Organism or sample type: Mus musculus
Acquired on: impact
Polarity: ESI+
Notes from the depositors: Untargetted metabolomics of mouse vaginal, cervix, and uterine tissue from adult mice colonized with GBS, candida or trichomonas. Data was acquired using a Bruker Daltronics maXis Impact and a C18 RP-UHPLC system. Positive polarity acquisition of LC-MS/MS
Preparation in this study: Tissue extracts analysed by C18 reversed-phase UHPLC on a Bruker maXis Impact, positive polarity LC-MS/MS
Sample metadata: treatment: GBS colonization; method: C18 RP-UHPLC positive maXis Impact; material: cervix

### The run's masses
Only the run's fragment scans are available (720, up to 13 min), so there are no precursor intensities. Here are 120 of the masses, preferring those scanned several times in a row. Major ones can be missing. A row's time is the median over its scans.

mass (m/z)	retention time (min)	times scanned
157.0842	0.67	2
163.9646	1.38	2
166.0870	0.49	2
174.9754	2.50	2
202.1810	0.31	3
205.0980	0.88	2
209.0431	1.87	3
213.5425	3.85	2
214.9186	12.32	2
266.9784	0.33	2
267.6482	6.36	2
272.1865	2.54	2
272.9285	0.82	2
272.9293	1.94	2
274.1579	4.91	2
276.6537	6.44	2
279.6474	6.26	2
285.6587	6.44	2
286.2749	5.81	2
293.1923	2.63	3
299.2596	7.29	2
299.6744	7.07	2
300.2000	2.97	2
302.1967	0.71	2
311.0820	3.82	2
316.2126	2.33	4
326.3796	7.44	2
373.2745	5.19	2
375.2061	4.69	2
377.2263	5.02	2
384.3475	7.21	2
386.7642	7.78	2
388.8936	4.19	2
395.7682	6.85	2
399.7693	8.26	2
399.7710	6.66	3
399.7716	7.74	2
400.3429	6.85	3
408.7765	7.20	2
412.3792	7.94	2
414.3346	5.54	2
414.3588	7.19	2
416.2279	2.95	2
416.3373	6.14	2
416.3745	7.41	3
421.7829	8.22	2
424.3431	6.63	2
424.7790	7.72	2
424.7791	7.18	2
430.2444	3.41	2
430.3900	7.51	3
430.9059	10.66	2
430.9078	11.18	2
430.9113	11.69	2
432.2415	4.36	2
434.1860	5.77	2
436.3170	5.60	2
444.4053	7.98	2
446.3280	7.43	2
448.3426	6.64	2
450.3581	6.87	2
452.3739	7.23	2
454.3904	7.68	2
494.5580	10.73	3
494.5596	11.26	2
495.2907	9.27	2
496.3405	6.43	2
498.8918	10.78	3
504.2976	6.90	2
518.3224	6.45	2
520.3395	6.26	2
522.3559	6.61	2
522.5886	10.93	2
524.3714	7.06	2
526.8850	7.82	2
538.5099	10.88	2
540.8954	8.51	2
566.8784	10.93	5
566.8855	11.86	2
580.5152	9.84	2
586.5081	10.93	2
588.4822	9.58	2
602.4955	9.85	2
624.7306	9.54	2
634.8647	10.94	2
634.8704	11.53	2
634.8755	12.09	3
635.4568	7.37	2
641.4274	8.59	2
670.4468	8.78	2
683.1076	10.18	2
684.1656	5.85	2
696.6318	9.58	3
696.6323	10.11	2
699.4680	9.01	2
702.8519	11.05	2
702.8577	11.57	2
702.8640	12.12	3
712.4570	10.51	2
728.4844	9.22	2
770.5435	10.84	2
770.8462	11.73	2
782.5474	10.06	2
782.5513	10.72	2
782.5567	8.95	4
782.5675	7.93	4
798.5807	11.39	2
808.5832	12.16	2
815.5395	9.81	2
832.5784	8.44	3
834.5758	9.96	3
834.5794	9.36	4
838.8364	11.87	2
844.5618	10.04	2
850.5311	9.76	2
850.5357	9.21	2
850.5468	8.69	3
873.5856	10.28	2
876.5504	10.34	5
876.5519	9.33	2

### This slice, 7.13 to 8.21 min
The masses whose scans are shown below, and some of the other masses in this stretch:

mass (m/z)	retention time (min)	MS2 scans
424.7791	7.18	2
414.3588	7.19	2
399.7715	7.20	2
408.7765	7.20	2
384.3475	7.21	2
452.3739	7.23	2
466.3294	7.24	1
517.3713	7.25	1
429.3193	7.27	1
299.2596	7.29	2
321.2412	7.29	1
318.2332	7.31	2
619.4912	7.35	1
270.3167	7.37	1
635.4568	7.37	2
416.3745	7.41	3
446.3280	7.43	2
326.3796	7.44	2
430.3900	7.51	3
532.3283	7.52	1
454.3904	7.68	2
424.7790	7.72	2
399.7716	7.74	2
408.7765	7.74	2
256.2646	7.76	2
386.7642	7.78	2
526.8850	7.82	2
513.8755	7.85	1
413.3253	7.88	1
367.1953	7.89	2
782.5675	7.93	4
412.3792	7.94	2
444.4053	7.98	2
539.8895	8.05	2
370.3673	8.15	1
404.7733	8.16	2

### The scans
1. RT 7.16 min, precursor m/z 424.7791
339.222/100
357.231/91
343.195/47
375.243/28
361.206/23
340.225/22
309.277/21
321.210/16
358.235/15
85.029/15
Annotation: Low-mass fragments fit 85.029 C4H5O2+.

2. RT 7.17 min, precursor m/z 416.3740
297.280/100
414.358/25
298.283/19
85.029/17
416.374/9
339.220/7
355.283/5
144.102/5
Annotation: Best ion formula, uncertain: C24H50NO4+. (p = 0.75).
Peak assignments: 85.029 C4H5O2+; 144.102 C7H14NO2+; 297.280 C19H37O2+; 416.374 C24H50NO4+ (precursor)
Chance of each structure for C24H50NO4 [M]+: CCCCCCCCCCCCCCCCC(=O)OCC[N+](C)(CCO)CCO (in silico) 11%; other 89%

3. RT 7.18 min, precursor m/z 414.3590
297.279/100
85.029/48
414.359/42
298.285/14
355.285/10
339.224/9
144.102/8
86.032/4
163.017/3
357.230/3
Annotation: CAR 17:0, C24H47NO4, [M+H]+; acylcarnitine by its class-specific fragments.
Peak assignments: 85.029 C4H5O2+; 144.102 C7H14NO2+; 297.279 C19H37O2+; 355.285 C21H39O4+; 414.359 C24H48NO4+ (precursor)

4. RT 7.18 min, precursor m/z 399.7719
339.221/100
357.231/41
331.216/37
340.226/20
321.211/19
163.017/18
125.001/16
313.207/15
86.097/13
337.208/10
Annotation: Low-mass fragments fit 86.097 C5H12N+.

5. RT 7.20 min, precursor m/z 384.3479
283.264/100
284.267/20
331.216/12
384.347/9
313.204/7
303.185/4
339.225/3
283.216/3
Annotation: Best ion formula, uncertain: C23H46NO3+. (p = 0.85).
Peak assignments: 283.264 C18H35O2+; 384.347 C23H46NO3+ (precursor)

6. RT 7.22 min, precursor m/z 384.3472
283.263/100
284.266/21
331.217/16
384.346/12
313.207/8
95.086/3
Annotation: The ion is C23H46NO3+. A better scan would help confirm this. (p = 0.95).
Peak assignments: 283.263 C18H35O2+; 384.346 C23H46NO3+ (precursor)

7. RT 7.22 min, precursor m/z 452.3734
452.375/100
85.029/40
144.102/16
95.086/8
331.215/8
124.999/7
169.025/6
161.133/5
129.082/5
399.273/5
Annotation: The ion is C27H50NO4+. (p = 0.99).
Peak assignments: 85.029 C4H5O2+; 95.086 C7H11+; 144.102 C7H14NO2+; 161.133 C12H17+; 452.375 C27H50NO4+ (precursor)

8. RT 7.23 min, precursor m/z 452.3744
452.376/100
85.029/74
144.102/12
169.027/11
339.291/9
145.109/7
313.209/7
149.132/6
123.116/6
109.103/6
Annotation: The ion is C27H50NO4+. A better scan would help confirm this. (p = 0.97).
Peak assignments: 85.029 C4H5O2+; 123.116 C9H15+; 144.102 C7H14NO2+; 149.132 C11H17+; 339.291 C21H39O3+; 452.376 C27H50NO4+ (precursor)

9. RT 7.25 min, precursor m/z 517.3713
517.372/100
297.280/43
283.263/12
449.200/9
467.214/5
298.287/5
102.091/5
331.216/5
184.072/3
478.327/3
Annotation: Best ion formula, uncertain: C26H54NaO8+. Another ion of the same compound would help confirm this. (p = 0.62).
Peak assignments: 283.263 C18H35O2+; 297.280 C19H37O2+; 517.372 C26H54NaO8+ (precursor)

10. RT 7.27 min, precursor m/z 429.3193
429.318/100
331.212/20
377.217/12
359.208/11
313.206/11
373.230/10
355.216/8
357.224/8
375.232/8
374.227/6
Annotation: Best ion formula, uncertain: C24H45O6+. A better scan would help confirm this.

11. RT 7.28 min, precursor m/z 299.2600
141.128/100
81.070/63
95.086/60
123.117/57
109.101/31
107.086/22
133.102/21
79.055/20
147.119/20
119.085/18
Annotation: Tentatively 10-Oxooctadecanoic acid, CCCCCCCCC(=O)CCCCCCCCC(=O)O (C18H34O3, [M+H]+). (p = 0.64).
Peak assignments: 79.055 C6H7+; 81.070 C6H9+; 95.086 C7H11+; 107.086 C8H11+; 109.101 C8H13+; 119.085 C9H11+; 123.117 C9H15+; 133.102 C10H13+; 141.128 C9H17O+
Chance of each structure for C18H34O3 [M+H]+: 10-Oxooctadecanoic acid, CCCCCCCCC(=O)CCCCCCCCC(=O)O 64%; other 36%

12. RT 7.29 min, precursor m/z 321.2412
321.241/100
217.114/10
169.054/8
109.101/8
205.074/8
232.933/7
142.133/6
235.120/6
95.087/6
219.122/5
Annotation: Elutes with scan 11, and together they fit one molecule, C18H34O3, as [M+H]+ there and [M+Na]+ here. That would make the ion C18H34NaO3+.

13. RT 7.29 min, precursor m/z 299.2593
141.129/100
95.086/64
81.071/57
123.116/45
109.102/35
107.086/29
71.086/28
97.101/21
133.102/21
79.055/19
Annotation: Tentatively 10-Oxooctadecanoic acid, CCCCCCCCC(=O)CCCCCCCCC(=O)O (C18H34O3, [M+H]+). (p = 0.65). Likely class: Fatty Acyls.
Peak assignments: 71.086 C5H11+; 79.055 C6H7+; 81.071 C6H9+; 95.086 C7H11+; 97.101 C7H13+; 107.086 C8H11+; 109.102 C8H13+; 123.116 C9H15+; 133.102 C10H13+; 141.129 C9H17O+
Chance of each structure for C18H34O3 [M+H]+: 10-Oxooctadecanoic acid, CCCCCCCCC(=O)CCCCCCCCC(=O)O 65%; other 35%

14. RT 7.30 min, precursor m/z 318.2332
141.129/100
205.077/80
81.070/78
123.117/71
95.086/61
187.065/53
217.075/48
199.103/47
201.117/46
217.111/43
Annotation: Low-mass fragments fit 141.129 C9H17O+, 123.117 C9H15+, 95.086 C7H11+, 81.070 C6H9+.

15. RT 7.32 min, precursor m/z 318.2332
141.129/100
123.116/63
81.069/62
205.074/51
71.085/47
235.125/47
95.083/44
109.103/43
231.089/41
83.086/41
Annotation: Low-mass fragments fit 141.129 C9H17O+, 83.086 C6H11+, 71.085 C5H11+.

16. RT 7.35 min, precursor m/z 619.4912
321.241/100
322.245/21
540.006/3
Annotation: Comes out with scan 11, and the two masses fit one molecule, C18H34O3, as [M+H]+ there and [2M+Na]+ here. That would make the ion C36H68NaO6+.

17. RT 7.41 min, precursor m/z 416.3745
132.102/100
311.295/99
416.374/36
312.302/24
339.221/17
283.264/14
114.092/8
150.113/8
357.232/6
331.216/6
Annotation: Tentatively CCCCCCCCCCCCCCCCCC(=O)OCCN(CCO)CCO or a related isomer (C24H49NO4, [M+H]+). (p = 0.60). Likely class: Fatty Acyls.
Peak assignments: 114.092 C6H12NO+; 132.102 C6H14NO2+; 150.113 C6H16NO3+; 283.264 C18H35O2+; 311.295 C20H39O2+; 416.374 C24H50NO4+ (precursor)

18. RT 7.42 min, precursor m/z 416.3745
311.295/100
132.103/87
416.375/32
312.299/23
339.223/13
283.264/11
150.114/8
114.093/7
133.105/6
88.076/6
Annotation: Tentatively CCCCCCCCCCCCCCCCCC(=O)OCCN(CCO)CCO or a related isomer (C24H49NO4, [M+H]+). (p = 0.60). Likely class: Fatty Acyls.
Peak assignments: 88.076 C4H10NO+; 114.093 C6H12NO+; 132.103 C6H14NO2+; 150.114 C6H16NO3+; 283.264 C18H35O2+; 311.295 C20H39O2+; 416.375 C24H50NO4+ (precursor)

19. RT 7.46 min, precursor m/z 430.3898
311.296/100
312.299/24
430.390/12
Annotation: Tentatively bis(2-hydroxyethyl)-methyl-(2-octadecanoyloxyethyl)azanium, CCCCCCCCCCCCCCCCCC(=O)OCC[N+](C)(CCO)CCO or a related isomer (C25H52NO4, [M]+). (p = 0.62).
Peak assignments: 311.296 C20H39O2+; 430.390 C25H52NO4+ (precursor)

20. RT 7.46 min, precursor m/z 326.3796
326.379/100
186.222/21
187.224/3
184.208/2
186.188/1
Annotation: Didecyl-dimethylammonium, CCCCCCCCCC[N+](C)(C)CCCCCCCCCC or a close isomer (C22H48N, [M]+). (p = 0.96). Likely class: Organonitrogen compounds.
Peak assignments: 186.222 C12H28N+; 326.379 C22H48N+ (precursor)

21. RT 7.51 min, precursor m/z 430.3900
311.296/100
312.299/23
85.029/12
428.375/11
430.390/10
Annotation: Best ion formula, uncertain: C25H52NO4+. (p = 0.69).
Peak assignments: 85.029 C4H5O2+; 311.296 C20H39O2+; 430.390 C25H52NO4+ (precursor)
Chance of each structure for C25H52NO4 [M]+: bis(2-hydroxyethyl)-methyl-(2-octadecanoyloxyethyl)azanium, CCCCCCCCCCCCCCCCCC(=O)OCC[N+](C)(CCO)CCO 21%; other 79%

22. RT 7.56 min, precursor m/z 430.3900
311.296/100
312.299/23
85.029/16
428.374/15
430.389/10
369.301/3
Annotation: Best ion formula, uncertain: C25H52NO4+. (p = 0.69).
Peak assignments: 85.029 C4H5O2+; 311.296 C20H39O2+; 430.389 C25H52NO4+ (precursor)
Chance of each structure for C25H52NO4 [M]+: bis(2-hydroxyethyl)-methyl-(2-octadecanoyloxyethyl)azanium, CCCCCCCCCCCCCCCCCC(=O)OCC[N+](C)(CCO)CCO 21%; other 79%

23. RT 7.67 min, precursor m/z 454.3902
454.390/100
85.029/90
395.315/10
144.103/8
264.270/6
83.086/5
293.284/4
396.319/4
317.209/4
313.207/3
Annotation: Lipid: CAR 20:1 (C27H51NO4, [M+H]+). The chain is known only by its carbons and double bonds.
Peak assignments: 83.086 C6H11+; 85.029 C4H5O2+; 144.103 C7H14NO2+; 264.270 C18H34N+; 293.284 C20H37O+; 395.315 C24H43O4+; 454.390 C27H52NO4+ (precursor)

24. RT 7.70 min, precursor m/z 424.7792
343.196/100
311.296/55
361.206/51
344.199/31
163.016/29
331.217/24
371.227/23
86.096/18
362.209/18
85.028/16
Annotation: Low-mass fragments fit 86.096 C5H12N+, 85.028 C4H5O2+.

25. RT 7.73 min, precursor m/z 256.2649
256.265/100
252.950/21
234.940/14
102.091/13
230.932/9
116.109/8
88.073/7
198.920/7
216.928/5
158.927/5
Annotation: Best ion formula, uncertain: C16H34NO+. A better scan would help confirm this.

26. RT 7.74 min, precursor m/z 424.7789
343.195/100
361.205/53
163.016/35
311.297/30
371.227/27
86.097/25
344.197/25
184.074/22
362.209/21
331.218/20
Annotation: Low-mass fragments fit 86.097 C5H12N+.

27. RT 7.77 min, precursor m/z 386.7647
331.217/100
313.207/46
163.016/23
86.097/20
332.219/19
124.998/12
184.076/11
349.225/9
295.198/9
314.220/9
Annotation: Low-mass fragments fit 86.097 C5H12N+.

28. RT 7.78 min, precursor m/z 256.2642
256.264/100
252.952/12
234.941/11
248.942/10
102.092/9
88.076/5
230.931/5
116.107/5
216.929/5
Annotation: The ion is C16H34NO+.

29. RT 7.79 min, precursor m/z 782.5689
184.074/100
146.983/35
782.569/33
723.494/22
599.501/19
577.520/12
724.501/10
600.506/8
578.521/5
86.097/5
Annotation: The ion is C42H82NNaO8P+. (p = 0.97). Likely class: Glycerophospholipids.
Peak assignments: 86.097 C5H12N+; 146.983 C2H5NaO4P+; 723.494 C39H73NaO8P+; 782.569 C42H82NNaO8P+ (precursor)

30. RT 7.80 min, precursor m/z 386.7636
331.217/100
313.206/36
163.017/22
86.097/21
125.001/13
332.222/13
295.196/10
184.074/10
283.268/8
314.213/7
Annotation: Low-mass fragments fit 86.097 C5H12N+.

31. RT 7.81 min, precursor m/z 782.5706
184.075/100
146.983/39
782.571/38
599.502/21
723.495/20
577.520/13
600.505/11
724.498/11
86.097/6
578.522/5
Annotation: The ion is C42H82NNaO8P+. (p = 0.97). Likely class: Glycerophospholipids.
Peak assignments: 86.097 C5H12N+; 146.983 C2H5NaO4P+; 723.495 C39H73NaO8P+; 782.571 C42H82NNaO8P+ (precursor)

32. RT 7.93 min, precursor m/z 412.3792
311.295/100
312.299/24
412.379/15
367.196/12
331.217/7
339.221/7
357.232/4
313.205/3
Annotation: Best ion formula, uncertain: C25H50NO3+. Another ion of the same compound would help confirm this. (p = 0.83).
Peak assignments: 311.295 C20H39O2+; 412.379 C25H50NO3+ (precursor)

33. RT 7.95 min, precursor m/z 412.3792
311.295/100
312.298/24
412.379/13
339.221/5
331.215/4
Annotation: Best ion formula, uncertain: C25H50NO3+. (p = 0.74).
Peak assignments: 311.295 C20H39O2+; 412.379 C25H50NO3+ (precursor)
Chance of each structure for C25H50NO3 [M]+: 2-(4-methylmorpholin-4-ium-4-yl)ethyl octadecanoate, CCCCCCCCCCCCCCCCCC(=O)OCC[N+]1(C)CCOCC1 24%; other 76%

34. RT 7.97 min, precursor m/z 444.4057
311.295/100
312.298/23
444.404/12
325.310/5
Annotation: Best ion formula, uncertain: C26H54NO4+. (p = 0.68).
Peak assignments: 311.295 C20H39O2+; 325.310 C21H41O2+; 444.404 C26H54NO4+ (precursor)
Chance of each structure for C26H54NO4 [M]+: CCCCCCCCCCCCCCCCCC(=O)OCC[N+](C)(C)CCOCCO (in silico) 11%; other 89%

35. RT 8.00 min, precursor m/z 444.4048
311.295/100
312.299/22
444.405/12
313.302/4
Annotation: Best ion formula, uncertain: C26H54NO4+. (p = 0.68).
Peak assignments: 311.295 C20H39O2+; 444.405 C26H54NO4+ (precursor)
Chance of each structure for C26H54NO4 [M]+: CCCCCCCCCCCCCCCCCC(=O)OCC[N+](C)(C)CCOCCO (in silico) 11%; other 89%

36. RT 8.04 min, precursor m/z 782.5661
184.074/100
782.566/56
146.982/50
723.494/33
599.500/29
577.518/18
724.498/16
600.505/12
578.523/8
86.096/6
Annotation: C42H82NO8P, [M+Na]+: PC 34:1 or an isomer (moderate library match). Only the total of carbons and double bonds is known. Compound class: phosphatidylcholine.
Peak assignments: 86.096 C5H12N+; 146.982 C2H5NaO4P+; 723.494 C39H73NaO8P+; 782.566 C42H82NNaO8P+ (precursor)

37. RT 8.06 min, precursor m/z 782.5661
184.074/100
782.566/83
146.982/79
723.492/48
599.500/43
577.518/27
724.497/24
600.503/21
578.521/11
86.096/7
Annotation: The ion is C42H82NNaO8P+. (p = 1.00). Likely class: Glycerophospholipids.
Peak assignments: 86.096 C5H12N+; 146.982 C2H5NaO4P+; 723.492 C39H73NaO8P+; 724.497 C38H72NNaO8P+; 782.566 C42H82NNaO8P+ (precursor)

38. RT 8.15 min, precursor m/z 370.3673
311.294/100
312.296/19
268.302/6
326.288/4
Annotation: Likely Choline stearate, CCCCCCCCCCCCCCCCCC(=O)OCC[N+](C)(C)C or a close isomer (C23H48NO2, [M]+). (p = 0.79). Likely class: Organonitrogen compounds.
Peak assignments: 268.302 C18H38N+; 311.294 C20H39O2+

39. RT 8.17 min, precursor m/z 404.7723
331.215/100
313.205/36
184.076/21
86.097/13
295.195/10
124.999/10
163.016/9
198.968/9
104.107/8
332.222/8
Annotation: Low-mass fragments fit 104.107 C5H14NO+, 86.097 C5H12N+.

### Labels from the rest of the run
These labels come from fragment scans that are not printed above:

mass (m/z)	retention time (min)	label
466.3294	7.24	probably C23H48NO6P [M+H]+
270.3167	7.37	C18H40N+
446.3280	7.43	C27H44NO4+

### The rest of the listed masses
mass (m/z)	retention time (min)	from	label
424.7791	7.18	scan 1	unassigned
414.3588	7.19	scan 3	CAR 17:0, C24H47NO4 [M+H]+
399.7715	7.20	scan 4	unassigned
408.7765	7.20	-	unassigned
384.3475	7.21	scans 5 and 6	tentatively C23H46NO3+
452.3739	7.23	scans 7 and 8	C27H50NO4+
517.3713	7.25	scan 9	tentatively C26H54NaO8+
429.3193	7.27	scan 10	tentatively C24H45O6+
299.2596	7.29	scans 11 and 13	tentatively 10-Oxooctadecanoic acid, C18H34O3 [M+H]+
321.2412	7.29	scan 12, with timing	probably [M+Na]+ of the molecule that gives 299.2596 (tentatively 10-Oxooctadecanoic acid)
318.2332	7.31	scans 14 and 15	unassigned
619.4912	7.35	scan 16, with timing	probably [2M+Na]+ of the molecule that gives 299.2596 (tentatively 10-Oxooctadecanoic acid)
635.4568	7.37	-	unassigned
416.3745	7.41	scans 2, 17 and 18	tentatively CCCCCCCCCCCCCCCCCC(=O)OCCN(CCO)CCO or an isomer, C24H49NO4 [M+H]+, usually a lab contaminant
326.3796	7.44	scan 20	Didecyl-dimethylammonium or an isomer, C22H48N [M]+, usually a lab contaminant
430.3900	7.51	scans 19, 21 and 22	tentatively bis(2-hydroxyethyl)-methyl-(2-octadecanoyloxyethyl)azanium or an isomer, C25H52NO4 [M]+, usually a lab contaminant
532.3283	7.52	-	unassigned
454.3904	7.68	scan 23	CAR 20:1, C27H51NO4 [M+H]+
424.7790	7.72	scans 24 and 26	unassigned
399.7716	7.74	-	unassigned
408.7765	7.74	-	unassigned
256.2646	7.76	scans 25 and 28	tentatively C16H34NO+
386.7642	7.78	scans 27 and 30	unassigned
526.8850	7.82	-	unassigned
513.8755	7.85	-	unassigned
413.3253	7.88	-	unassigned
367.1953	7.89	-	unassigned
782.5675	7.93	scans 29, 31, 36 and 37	tentatively PC 34:1 or an isomer, C42H82NO8P [M+Na]+
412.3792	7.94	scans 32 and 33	tentatively C25H50NO3+
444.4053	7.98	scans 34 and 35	tentatively C26H54NO4+
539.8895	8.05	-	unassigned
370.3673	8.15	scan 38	likely Choline stearate or an isomer, C23H48NO2 [M]+
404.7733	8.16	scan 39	unassigned

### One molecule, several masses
- At 7.29 min, 3 masses probably come from one molecule, tentatively 10-Oxooctadecanoic acid (C18H34O3): 299.2596 [M+H]+, 321.2412 [M+Na]+ and 619.4912 [2M+Na]+.